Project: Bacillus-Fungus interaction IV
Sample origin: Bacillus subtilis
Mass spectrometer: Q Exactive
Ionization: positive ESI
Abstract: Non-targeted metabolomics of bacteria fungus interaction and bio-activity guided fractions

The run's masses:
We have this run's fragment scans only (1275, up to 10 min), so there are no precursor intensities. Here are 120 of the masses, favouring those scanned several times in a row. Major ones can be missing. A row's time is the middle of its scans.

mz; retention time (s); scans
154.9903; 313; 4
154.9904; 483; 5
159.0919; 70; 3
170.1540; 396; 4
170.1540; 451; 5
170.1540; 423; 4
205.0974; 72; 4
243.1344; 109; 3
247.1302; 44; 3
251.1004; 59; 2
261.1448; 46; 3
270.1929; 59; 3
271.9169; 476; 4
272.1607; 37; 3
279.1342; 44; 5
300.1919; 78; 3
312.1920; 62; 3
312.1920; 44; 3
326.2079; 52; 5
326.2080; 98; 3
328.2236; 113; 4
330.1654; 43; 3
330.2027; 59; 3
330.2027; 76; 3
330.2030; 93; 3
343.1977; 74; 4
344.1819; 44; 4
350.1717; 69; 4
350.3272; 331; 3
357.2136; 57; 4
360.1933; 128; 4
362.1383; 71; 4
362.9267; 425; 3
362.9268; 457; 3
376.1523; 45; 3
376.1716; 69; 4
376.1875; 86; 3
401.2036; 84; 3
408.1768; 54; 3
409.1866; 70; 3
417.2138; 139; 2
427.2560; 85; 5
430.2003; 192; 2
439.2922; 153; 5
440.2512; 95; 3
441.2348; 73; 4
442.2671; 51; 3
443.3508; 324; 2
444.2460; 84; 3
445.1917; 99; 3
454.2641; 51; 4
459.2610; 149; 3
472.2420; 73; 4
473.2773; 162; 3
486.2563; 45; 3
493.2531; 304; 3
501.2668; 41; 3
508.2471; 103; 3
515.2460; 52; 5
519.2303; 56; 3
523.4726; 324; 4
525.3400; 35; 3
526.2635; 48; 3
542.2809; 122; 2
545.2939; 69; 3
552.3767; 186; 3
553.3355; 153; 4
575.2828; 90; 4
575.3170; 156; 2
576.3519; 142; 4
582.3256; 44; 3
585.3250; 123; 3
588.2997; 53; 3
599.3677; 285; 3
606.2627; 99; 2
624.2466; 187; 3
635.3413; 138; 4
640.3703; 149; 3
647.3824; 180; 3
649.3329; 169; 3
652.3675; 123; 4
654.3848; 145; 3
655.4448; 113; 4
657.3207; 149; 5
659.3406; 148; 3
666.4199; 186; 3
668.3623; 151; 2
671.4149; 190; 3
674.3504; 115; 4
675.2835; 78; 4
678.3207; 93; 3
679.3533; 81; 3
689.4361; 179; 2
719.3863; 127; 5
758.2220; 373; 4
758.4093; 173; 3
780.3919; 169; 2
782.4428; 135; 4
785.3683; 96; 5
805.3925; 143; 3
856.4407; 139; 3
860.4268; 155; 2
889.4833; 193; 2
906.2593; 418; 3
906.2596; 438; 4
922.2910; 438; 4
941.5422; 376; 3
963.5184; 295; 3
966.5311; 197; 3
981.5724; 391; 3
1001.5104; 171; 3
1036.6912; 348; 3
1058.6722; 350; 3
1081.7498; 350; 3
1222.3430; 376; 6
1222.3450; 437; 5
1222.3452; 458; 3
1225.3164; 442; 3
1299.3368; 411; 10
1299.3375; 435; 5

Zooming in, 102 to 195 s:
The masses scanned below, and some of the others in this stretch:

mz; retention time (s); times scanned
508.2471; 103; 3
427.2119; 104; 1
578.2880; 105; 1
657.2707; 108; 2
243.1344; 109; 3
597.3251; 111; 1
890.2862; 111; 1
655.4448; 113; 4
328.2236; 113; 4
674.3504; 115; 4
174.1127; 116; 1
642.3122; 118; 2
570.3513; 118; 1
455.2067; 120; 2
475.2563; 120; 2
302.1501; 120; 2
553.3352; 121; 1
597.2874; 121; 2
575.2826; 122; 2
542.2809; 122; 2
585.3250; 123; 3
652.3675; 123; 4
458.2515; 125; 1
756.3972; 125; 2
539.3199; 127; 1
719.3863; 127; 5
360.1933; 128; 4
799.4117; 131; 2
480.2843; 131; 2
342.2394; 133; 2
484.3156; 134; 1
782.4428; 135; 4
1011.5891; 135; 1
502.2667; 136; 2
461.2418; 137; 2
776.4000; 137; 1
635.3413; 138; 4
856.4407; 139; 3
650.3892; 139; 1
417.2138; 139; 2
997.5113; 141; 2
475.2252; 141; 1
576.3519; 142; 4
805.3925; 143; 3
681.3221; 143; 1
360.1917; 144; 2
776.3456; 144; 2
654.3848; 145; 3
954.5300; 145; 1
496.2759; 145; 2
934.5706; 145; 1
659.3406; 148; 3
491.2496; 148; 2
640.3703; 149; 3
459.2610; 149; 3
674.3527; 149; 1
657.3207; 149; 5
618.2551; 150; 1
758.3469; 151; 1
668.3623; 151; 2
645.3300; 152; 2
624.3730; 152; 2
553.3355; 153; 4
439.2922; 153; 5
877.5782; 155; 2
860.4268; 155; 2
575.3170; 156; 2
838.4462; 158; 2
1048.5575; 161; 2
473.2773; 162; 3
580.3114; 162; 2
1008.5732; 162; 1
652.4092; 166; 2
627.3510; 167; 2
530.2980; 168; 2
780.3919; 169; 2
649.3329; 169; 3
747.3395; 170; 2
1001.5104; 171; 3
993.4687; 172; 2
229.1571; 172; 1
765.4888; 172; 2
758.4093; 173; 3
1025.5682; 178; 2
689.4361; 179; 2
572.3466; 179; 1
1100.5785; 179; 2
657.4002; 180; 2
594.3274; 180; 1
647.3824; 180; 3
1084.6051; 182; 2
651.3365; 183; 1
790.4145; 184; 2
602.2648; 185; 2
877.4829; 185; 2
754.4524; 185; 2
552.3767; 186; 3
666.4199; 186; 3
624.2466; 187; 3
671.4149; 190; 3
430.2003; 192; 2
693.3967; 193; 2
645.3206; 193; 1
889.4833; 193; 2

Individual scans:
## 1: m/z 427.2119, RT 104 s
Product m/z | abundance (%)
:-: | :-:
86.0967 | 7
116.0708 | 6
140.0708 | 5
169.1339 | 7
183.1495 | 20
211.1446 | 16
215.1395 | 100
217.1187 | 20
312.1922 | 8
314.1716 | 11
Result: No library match. No confident formula. Small ions: 169.1339 C9H17N2O+, 116.0708 C5H10NO2+, 86.0967 C5H12N+.

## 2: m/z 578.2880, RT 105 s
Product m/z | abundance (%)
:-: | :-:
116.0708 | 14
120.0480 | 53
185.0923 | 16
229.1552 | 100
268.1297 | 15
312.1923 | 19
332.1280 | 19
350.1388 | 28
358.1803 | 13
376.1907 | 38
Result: Best ion formula, uncertain: C24H44N5O9S+. Confidence 0.59.
Annotated peaks:
  376.1907 C16H30N3O5S+
  358.1803 C16H28N3O4S+
  350.1388 C13H24N3O6S+
  332.1280 C13H22N3O5S+
  312.1923 C15H26N3O4+
  268.1297 C12H18N3O4+
  229.1552 C11H21N2O3+
  185.0923 C8H13N2O3+
  120.0480 C4H10NOS+
  116.0708 C5H10NO2+

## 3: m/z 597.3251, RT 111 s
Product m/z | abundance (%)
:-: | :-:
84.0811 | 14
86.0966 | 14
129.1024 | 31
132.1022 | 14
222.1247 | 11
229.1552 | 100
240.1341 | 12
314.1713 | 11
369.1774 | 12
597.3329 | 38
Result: Best ion formula, uncertain: C27H45N6O9+. Confidence 0.61.
Annotated peaks:
  369.1774 C16H25N4O6+
  314.1713 C14H24N3O5+
  240.1341 C11H18N3O3+
  229.1552 C11H21N2O3+
  222.1247 C11H16N3O2+
  132.1022 C6H14NO2+
  129.1024 C6H13N2O+
  86.0966 C5H12N+
  84.0811 C5H10N+

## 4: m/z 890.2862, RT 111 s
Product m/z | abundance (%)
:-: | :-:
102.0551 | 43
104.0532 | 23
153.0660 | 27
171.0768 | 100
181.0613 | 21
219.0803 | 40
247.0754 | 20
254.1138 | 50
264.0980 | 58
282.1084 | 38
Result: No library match. No confident formula. Small ions: 171.0768 C7H11N2O3+, 153.0660 C7H9N2O2+, 102.0551 C4H8NO2+.

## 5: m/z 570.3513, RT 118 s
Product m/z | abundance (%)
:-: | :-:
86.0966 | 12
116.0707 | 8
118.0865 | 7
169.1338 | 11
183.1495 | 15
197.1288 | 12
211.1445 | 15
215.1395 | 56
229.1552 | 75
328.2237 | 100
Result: Best ion formula, uncertain: C27H48N5O8+. Confidence 0.70.
Annotated peaks:
  328.2237 C16H30N3O4+
  229.1552 C11H21N2O3+
  215.1395 C10H19N2O3+
  211.1445 C11H19N2O2+
  197.1288 C10H17N2O2+
  183.1495 C10H19N2O+
  169.1338 C9H17N2O+
  118.0865 C5H12NO2+
  116.0707 C5H10NO2+
  86.0966 C5H12N+

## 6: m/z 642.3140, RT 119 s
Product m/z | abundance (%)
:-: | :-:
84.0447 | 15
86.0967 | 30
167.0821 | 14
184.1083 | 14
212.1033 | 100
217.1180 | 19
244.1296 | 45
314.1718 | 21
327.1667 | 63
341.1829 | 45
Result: The ion is C27H44N7O11+. A better scan would help confirm this. Confidence 0.91.
Annotated peaks:
  341.1829 C15H25N4O5+
  217.1180 C9H17N2O4+
  212.1033 C9H14N3O3+
  184.1083 C8H14N3O2+
  167.0821 C8H11N2O2+
  86.0967 C5H12N+
  84.0447 C4H6NO+

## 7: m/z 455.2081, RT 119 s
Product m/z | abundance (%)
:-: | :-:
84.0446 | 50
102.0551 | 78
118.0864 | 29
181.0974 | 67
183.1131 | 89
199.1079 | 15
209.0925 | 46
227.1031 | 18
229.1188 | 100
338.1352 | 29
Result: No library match. No confident formula. Small ions: 118.0864 C5H12NO2+, 102.0551 C4H8NO2+, 84.0446 C4H6NO+.

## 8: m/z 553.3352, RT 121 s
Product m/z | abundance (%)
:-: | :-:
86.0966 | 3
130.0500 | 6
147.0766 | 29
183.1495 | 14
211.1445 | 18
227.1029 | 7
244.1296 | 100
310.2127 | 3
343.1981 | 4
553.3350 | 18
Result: Tentatively CC(C)CC(N)C(=O)N1CCCC1C(=O)NC(C(=O)N1CCCC1C(=O)NC(CCC(N)=O)C(=O)O)C(C)C or a related isomer (C26H44N6O7, [M+H]+). Confidence 0.54.
Annotated peaks:
  553.3350 C26H45N6O7+ precursor
  343.1981 C15H27N4O5+
  244.1296 C10H18N3O4+
  227.1029 C10H15N2O4+
  211.1445 C11H19N2O2+
  183.1495 C10H19N2O+
  147.0766 C5H11N2O3+
  130.0500 C5H8NO3+

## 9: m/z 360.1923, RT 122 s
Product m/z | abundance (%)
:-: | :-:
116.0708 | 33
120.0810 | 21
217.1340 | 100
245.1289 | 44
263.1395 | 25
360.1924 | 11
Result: Likely Pro-Phe-Pro, O=C(NC(Cc1ccccc1)C(=O)N1CCCC1C(=O)O)C1CCCN1 or a close isomer (C19H25N3O4, [M+H]+). Confidence 0.74.
Annotated peaks:
  360.1924 C19H26N3O4+ precursor
  263.1395 C14H19N2O3+ (loss of C5H7NO)
  245.1289 C14H17N2O2+
  217.1340 C13H17N2O+
  120.0810 C8H10N+
  116.0708 C5H10NO2+

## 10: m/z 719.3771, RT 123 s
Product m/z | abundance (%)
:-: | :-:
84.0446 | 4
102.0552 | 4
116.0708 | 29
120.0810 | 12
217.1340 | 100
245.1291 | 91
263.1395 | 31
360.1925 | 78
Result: The ion is C38H51N6O8+. Confidence 0.95. Class: Polypeptides.
Annotated peaks:
  360.1925 C19H26N3O4+
  263.1395 C14H19N2O3+
  245.1291 C14H17N2O2+
  217.1340 C13H17N2O+
  120.0810 C8H10N+
  116.0708 C5H10NO2+

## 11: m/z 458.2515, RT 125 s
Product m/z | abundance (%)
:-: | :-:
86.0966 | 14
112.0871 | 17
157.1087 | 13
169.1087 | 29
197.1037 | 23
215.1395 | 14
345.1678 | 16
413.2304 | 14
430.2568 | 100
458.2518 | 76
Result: C22H32N7O4+; most likely C22H31N7O4 as [M+H]+. No structure assigned. Confidence 0.78.
Annotated peaks:
  458.2518 C22H32N7O4+ precursor
  430.2568 C21H32N7O3+ (loss of CO)
  413.2304 C21H29N6O3+ (loss of CH3NO)
  345.1678 C16H21N6O3+
  215.1395 C10H19N2O3+
  197.1037 C8H13N4O2+
  169.1087 C7H13N4O+
  157.1087 C6H13N4O+
  112.0871 C5H10N3+
  86.0966 C5H12N+

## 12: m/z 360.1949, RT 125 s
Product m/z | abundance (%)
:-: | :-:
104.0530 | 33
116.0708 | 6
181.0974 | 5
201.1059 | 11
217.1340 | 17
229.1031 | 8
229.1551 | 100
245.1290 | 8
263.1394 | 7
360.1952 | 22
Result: Tentatively Met-Pro-Ile, CCC(C)C(NC(=O)C1CCCN1C(=O)C(N)CCSC)C(=O)O or a related isomer (C16H29N3O4S, [M+H]+). Confidence 0.50.
Annotated peaks:
  360.1952 C16H30N3O4S+ precursor
  263.1394 C14H19N2O3+
  245.1290 C14H17N2O2+
  229.1551 C11H21N2O3+
  217.1340 C13H17N2O+
  201.1059 C9H17N2OS+
  181.0974 C9H13N2O2+
  116.0708 C5H10NO2+
  104.0530 C4H10NS+
Ranked candidates for C16H29N3O4S [M+H]+:
  Met-Pro-Ile, CCC(C)C(NC(=O)C1CCCN1C(=O)C(N)CCSC)C(=O)O, p=14%
  Met-Pro-Leu, CSCCC(N)C(=O)N1CCCC1C(=O)NC(CC(C)C)C(=O)O, p=14%
  something else, p=72%

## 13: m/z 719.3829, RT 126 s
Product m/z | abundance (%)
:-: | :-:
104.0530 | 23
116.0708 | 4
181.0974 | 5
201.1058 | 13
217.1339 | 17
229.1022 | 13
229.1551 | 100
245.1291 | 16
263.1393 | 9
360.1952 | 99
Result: Best ion formula, uncertain: C32H59N6O8S2+. Another ion of the same compound would help confirm this. Confidence 0.71.
Annotated peaks:
  263.1393 C14H19N2O3+
  245.1291 C14H17N2O2+
  229.1551 C11H21N2O3+
  217.1339 C13H17N2O+
  201.1058 C9H17N2OS+
  181.0974 C9H13N2O2+
  116.0708 C5H10NO2+
  104.0530 C4H10NS+

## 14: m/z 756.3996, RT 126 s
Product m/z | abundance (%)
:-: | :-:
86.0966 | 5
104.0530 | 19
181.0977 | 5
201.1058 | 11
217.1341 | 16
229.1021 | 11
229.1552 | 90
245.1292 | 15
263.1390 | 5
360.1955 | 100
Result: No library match. No confident formula.

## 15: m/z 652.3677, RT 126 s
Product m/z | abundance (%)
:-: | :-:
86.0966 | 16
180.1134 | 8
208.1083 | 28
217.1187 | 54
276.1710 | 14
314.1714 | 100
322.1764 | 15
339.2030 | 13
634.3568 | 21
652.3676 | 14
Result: C30H50N7O9+; most likely C30H49N7O9 as [M+H]+. No structure assigned. Confidence 0.98. Class: Polypeptides.
Annotated peaks:
  652.3676 C30H50N7O9+ precursor
  634.3568 C30H48N7O8+ (loss of H2O)
  276.1710 C15H22N3O2+
  217.1187 C9H17N2O4+
  208.1083 C10H14N3O2+
  180.1134 C9H14N3O+
  86.0966 C5H12N+
Ranked candidates for C30H49N7O9 [M+H]+:
  CC(C)CC(NC(=O)C1CCCN1C(=O)C(N)CCC(N)=O)C(=O)N1CCCC1C(=O)N1CCCC1C(=O)NC(C(=O)O)C(C)O (in silico), p=16%
  something else, p=84%

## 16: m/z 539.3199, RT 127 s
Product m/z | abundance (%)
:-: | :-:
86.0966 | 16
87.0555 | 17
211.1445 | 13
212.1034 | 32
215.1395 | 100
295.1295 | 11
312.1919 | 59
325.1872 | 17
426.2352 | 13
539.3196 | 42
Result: C25H43N6O7+; most likely C25H42N6O7 as [M+H]+. No structure assigned. Confidence 0.81.
Annotated peaks:
  539.3196 C25H43N6O7+ precursor
  426.2352 C19H32N5O6+
  325.1872 C15H25N4O4+
  312.1919 C15H26N3O4+
  215.1395 C10H19N2O3+
  212.1034 C9H14N3O3+
  211.1445 C11H19N2O2+
  87.0555 C3H7N2O+
  86.0966 C5H12N+
Ranked candidates for C25H42N6O7 [M+H]+:
  CCC(C)C(NC(=O)C1CCCN1)C(=O)NC(CC(N)=O)C(=O)N1CCCC1C(=O)NC(C(=O)O)C(C)C (in silico), p=5%
  CC(C)CC(NC(=O)C1CCCN1)C(=O)NC(CC(N)=O)C(=O)N1CCCC1C(=O)NC(C(=O)O)C(C)C (in silico), p=4%
  CC(C)CC(NC(=O)C(CC(N)=O)NC(=O)C1CCCN1)C(=O)N1CCCC1C(=O)NC(C(=O)O)C(C)C (in silico), p=3%
  something else, p=88%

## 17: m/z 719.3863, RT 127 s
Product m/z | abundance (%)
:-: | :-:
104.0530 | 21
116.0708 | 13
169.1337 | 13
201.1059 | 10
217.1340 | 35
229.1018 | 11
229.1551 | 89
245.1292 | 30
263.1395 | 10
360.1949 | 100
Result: Possibly a dimer of the ion at 360.1949. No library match. No confident formula. Small ions: 169.1337 C9H17N2O+, 116.0708 C5H10NO2+.

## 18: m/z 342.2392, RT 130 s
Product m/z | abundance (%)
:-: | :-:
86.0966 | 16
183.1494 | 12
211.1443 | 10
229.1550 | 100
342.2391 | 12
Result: C17H31N3O4, seen as [M+H]+. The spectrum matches diprotin A, CCC(C)C(N)C(=O)N1CCCC1C(=O)NC(C(=O)O)C(C)CC (MSI level 2). Isomers are not excluded.
Annotated peaks:
  342.2391 C17H32N3O4+ precursor
  229.1550 C11H21N2O3+
  211.1443 C11H19N2O2+
  183.1494 C10H19N2O+
  86.0966 C5H12N+

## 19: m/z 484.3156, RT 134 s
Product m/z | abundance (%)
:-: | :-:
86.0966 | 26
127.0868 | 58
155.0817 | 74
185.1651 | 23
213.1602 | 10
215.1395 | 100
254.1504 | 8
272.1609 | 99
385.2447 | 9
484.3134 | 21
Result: Tentatively CC(C)CC(NC(=O)C(N)C(C)C)C(=O)NCC(=O)N1CCCC1C(=O)NC(C(=O)O)C(C)C or a related isomer (C23H41N5O6, [M+H]+). Confidence 0.51.
Annotated peaks:
  484.3134 C23H42N5O6+ precursor
  385.2447 C18H33N4O5+ (loss of C5H9NO)
  272.1609 C12H22N3O4+
  254.1504 C12H20N3O3+
  215.1395 C10H19N2O3+
  213.1602 C11H21N2O2+
  185.1651 C10H21N2O+
  155.0817 C7H11N2O2+
  127.0868 C6H11N2O+
  86.0966 C5H12N+
Ranked candidates for C23H41N5O6 [M+H]+:
  CC(C)CC(NC(=O)C(N)C(C)C)C(=O)NCC(=O)N1CCCC1C(=O)NC(C(=O)O)C(C)C, p=20%
  CCC(C)C(NC(=O)C(N)C(C)C)C(=O)NCC(=O)N1CCCC1C(=O)NC(C(=O)O)C(C)C (in silico), p=4%
  CCC(C)C(N)C(=O)NC(C(=O)NCC(=O)N1CCCC1C(=O)NC(C(=O)O)C(C)C)C(C)C (in silico), p=3%
  something else, p=73%

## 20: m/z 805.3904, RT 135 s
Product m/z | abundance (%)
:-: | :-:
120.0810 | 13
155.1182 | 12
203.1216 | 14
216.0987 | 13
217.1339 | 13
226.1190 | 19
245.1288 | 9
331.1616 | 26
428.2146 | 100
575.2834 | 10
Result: C37H57N8O10S+; most likely C37H56N8O10S as [M+H]+. No structure assigned. Confidence 0.88.
Annotated peaks:
  226.1190 C10H16N3O3+
  217.1339 C13H17N2O+
  203.1216 C9H19N2OS+
  155.1182 C8H15N2O+
  120.0810 C8H10N+

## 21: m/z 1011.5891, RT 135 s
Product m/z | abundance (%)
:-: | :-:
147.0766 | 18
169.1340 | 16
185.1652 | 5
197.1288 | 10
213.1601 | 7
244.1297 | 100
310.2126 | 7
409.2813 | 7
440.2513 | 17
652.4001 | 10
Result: C50H79N10O12+; most likely C25H39N5O6 as [2M+H]+. No structure assigned. Another ion of the same compound would help confirm this. Confidence 0.85.
Annotated peaks:
  310.2126 C16H28N3O3+
  213.1601 C11H21N2O2+
  197.1288 C10H17N2O2+
  185.1652 C10H21N2O+
  169.1340 C9H17N2O+
  147.0766 C5H11N2O3+

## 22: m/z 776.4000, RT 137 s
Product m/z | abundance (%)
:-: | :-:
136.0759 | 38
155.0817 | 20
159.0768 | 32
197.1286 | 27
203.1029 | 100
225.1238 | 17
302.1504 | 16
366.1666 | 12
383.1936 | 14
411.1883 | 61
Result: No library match. No confident formula. Small ions: 159.0768 C6H11N2O3+, 155.0817 C7H11N2O2+, 136.0759 C8H10NO+.

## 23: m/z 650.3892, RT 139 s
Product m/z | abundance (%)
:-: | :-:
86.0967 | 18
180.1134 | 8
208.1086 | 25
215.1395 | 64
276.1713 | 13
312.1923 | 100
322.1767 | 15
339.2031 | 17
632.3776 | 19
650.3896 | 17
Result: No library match. No confident formula. Neutral losses: H2O to 632.3776. Small ions: 86.0967 C5H12N+.

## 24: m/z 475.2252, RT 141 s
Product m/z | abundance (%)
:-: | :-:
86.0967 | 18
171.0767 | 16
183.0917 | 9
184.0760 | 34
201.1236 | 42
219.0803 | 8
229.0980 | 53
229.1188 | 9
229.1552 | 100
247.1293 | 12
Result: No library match. No confident formula. Small ions: 171.0767 C7H11N2O3+, 86.0967 C5H12N+.

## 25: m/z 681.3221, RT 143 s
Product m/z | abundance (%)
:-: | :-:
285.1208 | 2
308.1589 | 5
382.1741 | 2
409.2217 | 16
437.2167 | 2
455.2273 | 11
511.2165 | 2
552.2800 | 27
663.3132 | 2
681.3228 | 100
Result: Tentatively CC(NC(=O)C(N)C(C)C)C(=O)N1CCCC1C(=O)NC(Cc1ccccc1)C(=O)N1CCCC1C(=O)NC(CCC(=O)O)C(=O)O or a related isomer (C32H46N6O9, [M+Na]+). Confidence 0.51.
Annotated peaks:
  681.3228 C32H46N6NaO9+ precursor
  663.3132 C32H44N6NaO8+ (loss of H2O)
  552.2800 C27H39N5NaO6+
  308.1589 C13H23N3NaO4+
Ranked candidates for C32H46N6O9 [M+Na]+:
  CC(NC(=O)C(N)C(C)C)C(=O)N1CCCC1C(=O)NC(Cc1ccccc1)C(=O)N1CCCC1C(=O)NC(CCC(=O)O)C(=O)O, p=35%
  something else, p=65%

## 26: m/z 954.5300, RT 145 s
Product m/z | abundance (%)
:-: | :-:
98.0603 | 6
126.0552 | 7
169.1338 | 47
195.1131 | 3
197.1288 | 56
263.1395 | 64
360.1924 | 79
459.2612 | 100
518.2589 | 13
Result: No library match. No confident formula. Small ions: 169.1338 C9H17N2O+, 126.0552 C6H8NO2+, 98.0603 C5H8NO+.

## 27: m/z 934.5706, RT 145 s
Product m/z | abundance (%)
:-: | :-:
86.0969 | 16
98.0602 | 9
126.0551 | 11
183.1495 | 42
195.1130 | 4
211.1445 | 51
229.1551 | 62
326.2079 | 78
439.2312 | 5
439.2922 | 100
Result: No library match. No confident formula. Small ions: 126.0551 C6H8NO2+, 98.0602 C5H8NO+, 86.0969 C5H12N+.

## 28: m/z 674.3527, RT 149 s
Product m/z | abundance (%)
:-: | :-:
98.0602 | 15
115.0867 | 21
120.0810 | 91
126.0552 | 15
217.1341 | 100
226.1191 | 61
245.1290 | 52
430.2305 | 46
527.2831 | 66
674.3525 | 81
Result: Likely CC(C)C(NC(=O)C(CO)NC(=O)C(CCC(N)=O)NC(=O)C1CCCN1C(=O)C1CCCN1C(=O)C(N)Cc1ccccc1)C(=O)O or a close isomer (C32H47N7O9, [M+H]+). Confidence 0.75.
Annotated peaks:
  674.3525 C32H48N7O9+ precursor
  527.2831 C23H39N6O8+
  430.2305 C18H32N5O7+
  245.1290 C14H17N2O2+
  226.1191 C10H16N3O3+
  217.1341 C13H17N2O+
  126.0552 C6H8NO2+
  120.0810 C8H10N+
  115.0867 C5H11N2O+
  98.0602 C5H8NO+

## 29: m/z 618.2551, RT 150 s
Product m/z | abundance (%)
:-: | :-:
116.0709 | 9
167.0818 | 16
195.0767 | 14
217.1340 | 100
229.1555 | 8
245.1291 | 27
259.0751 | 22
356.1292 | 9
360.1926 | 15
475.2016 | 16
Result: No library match. No confident formula. Small ions: 167.0818 C8H11N2O2+, 116.0709 C5H10NO2+.

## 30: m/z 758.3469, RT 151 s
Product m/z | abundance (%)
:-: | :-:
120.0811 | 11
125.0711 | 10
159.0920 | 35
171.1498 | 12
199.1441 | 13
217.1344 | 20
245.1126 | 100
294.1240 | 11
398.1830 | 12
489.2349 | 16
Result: C34H48N9O11+; most likely C34H47N9O11 as [M+H]+. No structure assigned. A better scan would help confirm this. Confidence 0.78.
Annotated peaks:
  294.1240 C17H16N3O2+
  245.1126 C10H17N2O5+
  217.1344 C13H17N2O+
  199.1441 C10H19N2O2+
  171.1498 C9H19N2O+
  159.0920 C10H11N2+
  125.0711 C6H9N2O+
  120.0811 C8H10N+
Ranked candidates for C34H47N9O11 [M+H]+:
  CC(C)C(NC(=O)C(CCC(N)=O)NC(=O)C(CC(=O)O)NC(=O)C(Cc1c[nH]c2ccccc12)NC(=O)C1CCCN1C(=O)C(N)CC(N)=O)C(=O)O (in silico), p=16%
  something else, p=84%

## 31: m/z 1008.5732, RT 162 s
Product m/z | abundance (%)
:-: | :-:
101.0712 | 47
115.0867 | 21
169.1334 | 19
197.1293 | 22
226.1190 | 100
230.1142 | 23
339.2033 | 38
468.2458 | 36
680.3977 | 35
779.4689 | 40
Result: Tentatively CCC(C)C(NC(=O)C(CCC(=O)O)NC(=O)C(CC(C)C)NC(=O)C(CCC(N)=O)NC(=O)C1CCCN1C(=O)C(N)C(C)C)C(=O)NC(C(=O)N1CCCC1C(=O)NC(CC(N)=O)C(=O)O)C(C)C or a related isomer (C46H77N11O14, [M+H]+). Confidence 0.51.
Annotated peaks:
  226.1190 C10H16N3O3+
  197.1293 C10H17N2O2+
  169.1334 C9H17N2O+
  115.0867 C5H11N2O+
  101.0712 C4H9N2O+
Ranked candidates for C46H77N11O14 [M+H]+:
  CCC(C)C(NC(=O)C(CCC(=O)O)NC(=O)C(CC(C)C)NC(=O)C(CCC(N)=O)NC(=O)C1CCCN1C(=O)C(N)C(C)C)C(=O)NC(C(=O)N1CCCC1C(=O)NC(CC(N)=O)C(=O)O)C(C)C, p=24%
  something else, p=76%

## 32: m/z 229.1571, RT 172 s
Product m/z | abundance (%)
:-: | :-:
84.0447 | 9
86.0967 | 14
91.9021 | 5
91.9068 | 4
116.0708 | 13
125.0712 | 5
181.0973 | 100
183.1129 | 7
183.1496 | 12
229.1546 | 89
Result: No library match. No confident formula.

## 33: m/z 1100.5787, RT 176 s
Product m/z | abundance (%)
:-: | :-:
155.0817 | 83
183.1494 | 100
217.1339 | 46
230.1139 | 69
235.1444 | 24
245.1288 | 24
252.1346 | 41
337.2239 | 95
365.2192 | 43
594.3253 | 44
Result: Tentatively CCC(C)C(NC(=O)C1CCCN1C(=O)CNC(=O)C1CCCN1C(=O)C(Cc1ccccc1)NC(=O)C1CCCN1C(=O)C(Cc1ccc(O)cc1)NC(=O)C(N)C(C)C)C(=O)N1CCCC1C(=O)NC(CC(N)=O)C(=O)O or a related isomer (C55H77N11O13, [M+H]+). Confidence 0.51.
Annotated peaks:
  252.1346 C12H18N3O3+
  245.1288 C14H17N2O2+
  235.1444 C13H19N2O2+
  230.1139 C9H16N3O4+
  217.1339 C13H17N2O+
  183.1494 C10H19N2O+
  155.0817 C7H11N2O2+
Ranked candidates for C55H77N11O13 [M+H]+:
  CCC(C)C(NC(=O)C1CCCN1C(=O)CNC(=O)C1CCCN1C(=O)C(Cc1ccccc1)NC(=O)C1CCCN1C(=O)C(Cc1ccc(O)cc1)NC(=O)C(N)C(C)C)C(=O)N1CCCC1C(=O)NC(CC(N)=O)C(=O)O, p=20%
  something else, p=80%

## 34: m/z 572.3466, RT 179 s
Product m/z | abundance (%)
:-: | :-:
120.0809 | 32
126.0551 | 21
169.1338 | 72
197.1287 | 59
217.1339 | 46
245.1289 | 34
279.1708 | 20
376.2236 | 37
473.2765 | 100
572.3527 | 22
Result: Tentatively CC(C)CC(NC(=O)C(Cc1ccccc1)NC(=O)C1CCCN1C(=O)C1CCCN1C(=O)C(N)C(C)C)C(=O)O or a related isomer (C30H45N5O6, [M+H]+). Confidence 0.57.
Annotated peaks:
  473.2765 C25H37N4O5+ (loss of C5H9NO)
  376.2236 C20H30N3O4+
  279.1708 C15H23N2O3+
  245.1289 C14H17N2O2+
  217.1339 C13H17N2O+
  197.1287 C10H17N2O2+
  169.1338 C9H17N2O+
  126.0551 C6H8NO2+
  120.0809 C8H10N+

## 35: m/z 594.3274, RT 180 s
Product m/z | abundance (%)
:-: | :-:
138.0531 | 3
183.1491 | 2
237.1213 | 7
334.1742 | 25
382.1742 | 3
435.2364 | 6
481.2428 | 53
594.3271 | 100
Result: Elutes with scan 34, and together they fit one molecule, C30H45N5O6, as [M+H]+ there and [M+Na]+ here. Tentatively CC(C)CC(NC(=O)C(Cc1ccccc1)NC(=O)C1CCCN1C(=O)C1CCCN1C(=O)C(N)C(C)C)C(=O)O or a related isomer (C30H45N5O6, [M+Na]+). Confidence 0.52.
Annotated peaks:
  594.3271 C30H45N5NaO6+ precursor
  435.2364 C23H32N4NaO3+
  334.1742 C15H25N3NaO4+
  237.1213 C10H18N2NaO3+
  138.0531 C5H9NNaO2+
Ranked candidates for C30H45N5O6 [M+Na]+:
  CC(C)CC(NC(=O)C(Cc1ccccc1)NC(=O)C1CCCN1C(=O)C1CCCN1C(=O)C(N)C(C)C)C(=O)O, p=37%
  CCC(C)C(NC(=O)C(Cc1ccccc1)NC(=O)C1CCCN1C(=O)C1CCCN1C(=O)C(N)C(C)C)C(=O)O (in silico), p=7%
  something else, p=56%

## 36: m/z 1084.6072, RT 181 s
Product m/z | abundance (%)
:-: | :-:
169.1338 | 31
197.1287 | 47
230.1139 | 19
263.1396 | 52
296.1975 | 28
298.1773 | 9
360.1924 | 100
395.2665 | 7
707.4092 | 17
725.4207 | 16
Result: Tentatively CC(C)C(NC(=O)C(NC(=O)C1CCCN1C(=O)C(NC(=O)C(CCC(N)=O)NC(=O)C(N)C(C)O)C(C)O)C(C)C)C(=O)NC(C(=O)N1CCCC1C(=O)N1CCCC1C(=O)NC(Cc1ccccc1)C(=O)O)C(C)C or a related isomer (C52H81N11O14, [M+H]+). Confidence 0.51.
Annotated peaks:
  296.1975 C15H26N3O3+
  263.1396 C14H19N2O3+
  230.1139 C9H16N3O4+
  197.1287 C10H17N2O2+
  169.1338 C9H17N2O+
Ranked candidates for C52H81N11O14 [M+H]+:
  CC(C)C(NC(=O)C(NC(=O)C1CCCN1C(=O)C(NC(=O)C(CCC(N)=O)NC(=O)C(N)C(C)O)C(C)O)C(C)C)C(=O)NC(C(=O)N1CCCC1C(=O)N1CCCC1C(=O)NC(Cc1ccccc1)C(=O)O)C(C)C, p=35%
  something else, p=65%

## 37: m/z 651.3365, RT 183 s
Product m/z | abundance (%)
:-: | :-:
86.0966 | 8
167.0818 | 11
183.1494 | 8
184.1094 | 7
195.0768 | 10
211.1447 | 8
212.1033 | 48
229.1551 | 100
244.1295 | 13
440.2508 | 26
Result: C30H47N6O10+; most likely C30H46N6O10 as [M+H]+. No structure assigned. A better scan would help confirm this. Confidence 0.89.
Annotated peaks:
  244.1295 C10H18N3O4+
  229.1551 C11H21N2O3+
  212.1033 C9H14N3O3+
  211.1447 C11H19N2O2+
  195.0768 C9H11N2O3+
  183.1494 C10H19N2O+
  167.0818 C8H11N2O2+
  86.0966 C5H12N+

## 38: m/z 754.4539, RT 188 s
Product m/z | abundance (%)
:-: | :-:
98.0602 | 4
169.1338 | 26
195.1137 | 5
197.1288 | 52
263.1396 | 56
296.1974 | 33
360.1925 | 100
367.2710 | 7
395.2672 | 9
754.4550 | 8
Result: C39H60N7O8+; most likely C39H59N7O8 as [M+H]+. No structure assigned. Confidence 0.88. Class: Polypeptides.
Annotated peaks:
  754.4550 C39H60N7O8+ precursor
  296.1974 C15H26N3O3+
  263.1396 C14H19N2O3+
  197.1288 C10H17N2O2+
  195.1137 C10H15N2O2+
  169.1338 C9H17N2O+
  98.0602 C5H8NO+
Ranked candidates for C39H59N7O8 [M+H]+:
  CC(C)C(N)C(=O)N1CCCC1C(=O)NC(C(=O)NC(C(=O)N1CCCC1C(=O)N1CCCC1C(=O)NC(Cc1ccccc1)C(=O)O)C(C)C)C(C)C (in silico), p=12%
  something else, p=88%

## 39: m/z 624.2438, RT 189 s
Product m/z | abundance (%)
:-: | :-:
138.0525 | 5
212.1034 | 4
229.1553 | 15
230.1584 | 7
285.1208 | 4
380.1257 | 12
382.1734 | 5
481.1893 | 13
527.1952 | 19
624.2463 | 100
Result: C29H39N5NaO7S+; most likely C29H39N5O7S as [M+Na]+. No structure assigned. A better scan would help confirm this. Confidence 0.91.
Annotated peaks:
  624.2463 C29H39N5NaO7S+ precursor
  229.1553 C11H21N2O3+
  212.1034 C9H14N3O3+
  138.0525 C5H9NNaO2+
Ranked candidates for C29H39N5O7S [M+Na]+:
  CSCCC(NC(=O)C1CCC(=O)N1)C(=O)N1CCCC1C(=O)NC(Cc1ccccc1)C(=O)N1CCCC1C(=O)O (in silico), p=17%
  something else, p=83%

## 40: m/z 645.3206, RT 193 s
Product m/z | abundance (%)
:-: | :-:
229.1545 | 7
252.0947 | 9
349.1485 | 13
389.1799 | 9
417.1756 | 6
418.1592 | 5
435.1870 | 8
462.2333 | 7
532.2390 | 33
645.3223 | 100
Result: C29H46N6NaO9+; most likely C29H46N6O9 as [M+Na]+. No structure assigned. Confidence 0.76.
Annotated peaks:
  645.3223 C29H46N6NaO9+ precursor
  229.1545 C11H21N2O3+

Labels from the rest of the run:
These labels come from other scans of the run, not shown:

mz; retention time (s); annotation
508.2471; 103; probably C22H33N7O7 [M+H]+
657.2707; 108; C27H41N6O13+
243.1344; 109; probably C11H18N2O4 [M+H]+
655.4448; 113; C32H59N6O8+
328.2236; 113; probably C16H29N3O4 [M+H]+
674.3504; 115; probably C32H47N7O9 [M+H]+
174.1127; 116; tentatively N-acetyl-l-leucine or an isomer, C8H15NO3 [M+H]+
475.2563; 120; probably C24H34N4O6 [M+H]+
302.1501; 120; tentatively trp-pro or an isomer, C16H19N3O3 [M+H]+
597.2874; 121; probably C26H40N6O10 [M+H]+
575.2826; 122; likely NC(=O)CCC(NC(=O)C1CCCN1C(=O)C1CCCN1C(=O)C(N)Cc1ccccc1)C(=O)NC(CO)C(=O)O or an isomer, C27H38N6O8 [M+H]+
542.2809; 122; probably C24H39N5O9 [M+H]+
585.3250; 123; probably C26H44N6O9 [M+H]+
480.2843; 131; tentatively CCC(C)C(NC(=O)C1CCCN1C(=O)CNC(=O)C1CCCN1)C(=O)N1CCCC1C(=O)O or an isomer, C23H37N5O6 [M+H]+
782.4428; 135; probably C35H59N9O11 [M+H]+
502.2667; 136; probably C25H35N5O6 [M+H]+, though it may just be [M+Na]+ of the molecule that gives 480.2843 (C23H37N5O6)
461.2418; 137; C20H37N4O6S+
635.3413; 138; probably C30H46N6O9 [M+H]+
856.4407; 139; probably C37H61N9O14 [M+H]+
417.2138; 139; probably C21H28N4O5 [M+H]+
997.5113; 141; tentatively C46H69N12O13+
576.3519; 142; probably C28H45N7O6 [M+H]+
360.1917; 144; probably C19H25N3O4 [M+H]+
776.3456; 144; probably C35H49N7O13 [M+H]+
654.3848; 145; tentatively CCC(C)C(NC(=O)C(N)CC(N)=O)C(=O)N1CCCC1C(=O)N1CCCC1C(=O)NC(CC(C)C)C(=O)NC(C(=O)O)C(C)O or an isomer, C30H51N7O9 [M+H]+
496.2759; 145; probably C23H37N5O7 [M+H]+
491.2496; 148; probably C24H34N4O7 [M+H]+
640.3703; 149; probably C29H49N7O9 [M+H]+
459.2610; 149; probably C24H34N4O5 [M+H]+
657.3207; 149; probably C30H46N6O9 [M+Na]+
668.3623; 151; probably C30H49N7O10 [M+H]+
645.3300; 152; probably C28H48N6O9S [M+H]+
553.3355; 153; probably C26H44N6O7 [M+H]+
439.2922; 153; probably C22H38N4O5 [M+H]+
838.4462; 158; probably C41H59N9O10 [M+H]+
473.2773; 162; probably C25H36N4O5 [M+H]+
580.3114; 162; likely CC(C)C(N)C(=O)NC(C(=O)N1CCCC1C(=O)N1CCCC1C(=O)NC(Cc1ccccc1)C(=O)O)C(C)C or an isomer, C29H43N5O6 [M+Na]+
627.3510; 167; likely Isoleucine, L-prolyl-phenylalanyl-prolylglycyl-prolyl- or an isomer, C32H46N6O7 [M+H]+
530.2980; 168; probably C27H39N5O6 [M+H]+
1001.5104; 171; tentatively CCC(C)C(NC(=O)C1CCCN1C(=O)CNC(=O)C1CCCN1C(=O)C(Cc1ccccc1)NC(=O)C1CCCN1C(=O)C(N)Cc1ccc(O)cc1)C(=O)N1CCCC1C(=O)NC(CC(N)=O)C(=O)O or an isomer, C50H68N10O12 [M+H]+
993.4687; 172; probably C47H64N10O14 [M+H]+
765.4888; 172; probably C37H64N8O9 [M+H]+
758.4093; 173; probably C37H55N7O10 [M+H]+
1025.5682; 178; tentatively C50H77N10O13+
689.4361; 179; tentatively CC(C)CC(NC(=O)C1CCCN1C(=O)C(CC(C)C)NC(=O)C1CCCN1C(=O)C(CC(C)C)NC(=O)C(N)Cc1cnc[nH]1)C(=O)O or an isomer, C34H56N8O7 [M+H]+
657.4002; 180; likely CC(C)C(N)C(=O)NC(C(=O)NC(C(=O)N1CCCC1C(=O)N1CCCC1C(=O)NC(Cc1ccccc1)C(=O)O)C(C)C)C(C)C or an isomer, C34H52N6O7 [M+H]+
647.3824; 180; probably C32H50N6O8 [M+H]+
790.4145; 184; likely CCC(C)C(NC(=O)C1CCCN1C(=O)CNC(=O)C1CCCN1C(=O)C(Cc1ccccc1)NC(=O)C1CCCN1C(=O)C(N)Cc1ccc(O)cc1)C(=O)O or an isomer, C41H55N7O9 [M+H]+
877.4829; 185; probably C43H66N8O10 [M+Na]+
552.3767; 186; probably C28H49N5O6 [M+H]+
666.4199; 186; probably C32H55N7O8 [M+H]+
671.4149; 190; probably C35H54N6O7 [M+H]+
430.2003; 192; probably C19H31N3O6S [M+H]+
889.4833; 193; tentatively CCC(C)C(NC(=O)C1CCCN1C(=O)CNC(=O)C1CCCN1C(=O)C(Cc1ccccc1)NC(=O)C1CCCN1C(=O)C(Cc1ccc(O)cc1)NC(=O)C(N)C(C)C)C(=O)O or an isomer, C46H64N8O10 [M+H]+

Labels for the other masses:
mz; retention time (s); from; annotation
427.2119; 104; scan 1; unlabelled
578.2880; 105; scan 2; tentatively C24H44N5O9S+
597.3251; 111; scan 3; tentatively C27H45N6O9+
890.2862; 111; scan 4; unlabelled
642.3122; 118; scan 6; probably C27H44N7O11+
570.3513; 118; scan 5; tentatively C27H48N5O8+
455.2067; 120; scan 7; unlabelled
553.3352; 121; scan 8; tentatively CC(C)CC(N)C(=O)N1CCCC1C(=O)NC(C(=O)N1CCCC1C(=O)NC(CCC(N)=O)C(=O)O)C(C)C or an isomer, C26H44N6O7 [M+H]+
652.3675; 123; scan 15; probably C30H49N7O9 [M+H]+
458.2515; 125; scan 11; probably C22H31N7O4 [M+H]+
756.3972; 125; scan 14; unlabelled
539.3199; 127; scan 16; probably C25H42N6O7 [M+H]+
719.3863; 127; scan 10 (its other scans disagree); C38H51N6O8+
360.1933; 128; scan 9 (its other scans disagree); likely Pro-Phe-Pro or an isomer, C19H25N3O4 [M+H]+
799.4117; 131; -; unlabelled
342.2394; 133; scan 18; putatively diprotin A or an isomer, C17H31N3O4 [M+H]+
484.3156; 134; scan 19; tentatively CC(C)CC(NC(=O)C(N)C(C)C)C(=O)NCC(=O)N1CCCC1C(=O)NC(C(=O)O)C(C)C or an isomer, C23H41N5O6 [M+H]+
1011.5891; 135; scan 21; probably C25H39N5O6 [2M+H]+
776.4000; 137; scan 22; unlabelled
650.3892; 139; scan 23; unlabelled
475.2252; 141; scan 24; unlabelled
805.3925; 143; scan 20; probably C37H56N8O10S [M+H]+
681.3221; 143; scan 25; tentatively CC(NC(=O)C(N)C(C)C)C(=O)N1CCCC1C(=O)NC(Cc1ccccc1)C(=O)N1CCCC1C(=O)NC(CCC(=O)O)C(=O)O or an isomer, C32H46N6O9 [M+Na]+
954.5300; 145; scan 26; unlabelled
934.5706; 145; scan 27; unlabelled
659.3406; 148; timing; probably [M+H]+ of the molecule that gives 681.3221 (C32H46N6O9)
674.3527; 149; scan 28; likely CC(C)C(NC(=O)C(CO)NC(=O)C(CCC(N)=O)NC(=O)C1CCCN1C(=O)C1CCCN1C(=O)C(N)Cc1ccccc1)C(=O)O or an isomer, C32H47N7O9 [M+H]+
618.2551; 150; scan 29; unlabelled
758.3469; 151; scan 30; probably C34H47N9O11 [M+H]+
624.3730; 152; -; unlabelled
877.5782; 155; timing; probably [2M+H]+ of the molecule that gives 439.2922 (C22H38N4O5)
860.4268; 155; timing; probably [M+Na]+ of the molecule that gives 838.4462 (C41H59N9O10)
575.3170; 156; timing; probably [M+Na]+ of the molecule that gives 553.3355 (C26H44N6O7)
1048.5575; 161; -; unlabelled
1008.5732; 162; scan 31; tentatively CCC(C)C(NC(=O)C(CCC(=O)O)NC(=O)C(CC(C)C)NC(=O)C(CCC(N)=O)NC(=O)C1CCCN1C(=O)C(N)C(C)C)C(=O)NC(C(=O)N1CCCC1C(=O)NC(CC(N)=O)C(=O)O)C(C)C or an isomer, C46H77N11O14 [M+H]+
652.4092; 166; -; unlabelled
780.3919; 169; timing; probably [M+Na]+ of the molecule that gives 758.4093 (C37H55N7O10)
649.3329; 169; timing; probably [M+Na]+ of the molecule that gives 627.3510 (C32H46N6O7)
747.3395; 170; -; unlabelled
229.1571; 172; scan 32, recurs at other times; unlabelled (perhaps background, or a peak's tail)
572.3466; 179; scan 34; tentatively CC(C)CC(NC(=O)C(Cc1ccccc1)NC(=O)C1CCCN1C(=O)C1CCCN1C(=O)C(N)C(C)C)C(=O)O or an isomer, C30H45N5O6 [M+H]+
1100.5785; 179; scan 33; tentatively CCC(C)C(NC(=O)C1CCCN1C(=O)CNC(=O)C1CCCN1C(=O)C(Cc1ccccc1)NC(=O)C1CCCN1C(=O)C(Cc1ccc(O)cc1)NC(=O)C(N)C(C)C)C(=O)N1CCCC1C(=O)NC(CC(N)=O)C(=O)O or an isomer, C55H77N11O13 [M+H]+
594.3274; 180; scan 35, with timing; probably [M+Na]+ of the molecule that gives 572.3466 (C30H45N5O6)
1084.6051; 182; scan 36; tentatively CC(C)C(NC(=O)C(NC(=O)C1CCCN1C(=O)C(NC(=O)C(CCC(N)=O)NC(=O)C(N)C(C)O)C(C)O)C(C)C)C(=O)NC(C(=O)N1CCCC1C(=O)N1CCCC1C(=O)NC(Cc1ccccc1)C(=O)O)C(C)C or an isomer, C52H81N11O14 [M+H]+
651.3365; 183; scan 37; probably C30H46N6O10 [M+H]+
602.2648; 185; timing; probably [M+H]+ of the molecule that gives 624.2466 (C29H39N5O7S)
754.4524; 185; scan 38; probably C39H59N7O8 [M+H]+
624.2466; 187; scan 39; probably C29H39N5O7S [M+Na]+
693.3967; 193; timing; probably [M+Na]+ of the molecule that gives 671.4149 (C35H54N6O7)
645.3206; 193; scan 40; probably C29H46N6O9 [M+Na]+

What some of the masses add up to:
- At 143 s, 2 masses probably come from one molecule, tentatively CC(NC(=O)C(N)C(C)C)C(=O)N1CCCC1C(=O)NC(Cc1ccccc1)C(=O)N1CCCC1C(=O)NC(CCC(=O)O)C(=O)O or an isomer (C32H46N6O9): 681.3221 [M+Na]+ and 659.3406 [M+H]+.
- At 153 s, 2 masses probably come from one molecule, C26H44N6O7: 553.3355 [M+H]+ and 575.3170 [M+Na]+.
- At 153 s, 2 masses probably come from one molecule, C22H38N4O5: 439.2922 [M+H]+ and 877.5782 [2M+H]+.
- At 158 s, 2 masses probably come from one molecule, C41H59N9O10: 838.4462 [M+H]+ and 860.4268 [M+Na]+.
- At 167 s, 2 masses probably come from one molecule, likely Isoleucine, L-prolyl-phenylalanyl-prolylglycyl-prolyl- or an isomer (C32H46N6O7): 627.3510 [M+H]+ and 649.3329 [M+Na]+.
- At 173 s, 2 masses probably come from one molecule, C37H55N7O10: 758.4093 [M+H]+ and 780.3919 [M+Na]+.
- At 179 s, 2 masses probably come from one molecule, tentatively CC(C)CC(NC(=O)C(Cc1ccccc1)NC(=O)C1CCCN1C(=O)C1CCCN1C(=O)C(N)C(C)C)C(=O)O or an isomer (C30H45N5O6): 572.3466 [M+H]+ and 594.3274 [M+Na]+.
- At 187 s, 2 masses probably come from one molecule, C29H39N5O7S: 624.2466 [M+Na]+ and 602.2648 [M+H]+.
- At 190 s, 2 masses probably come from one molecule, C35H54N6O7: 671.4149 [M+H]+ and 693.3967 [M+Na]+.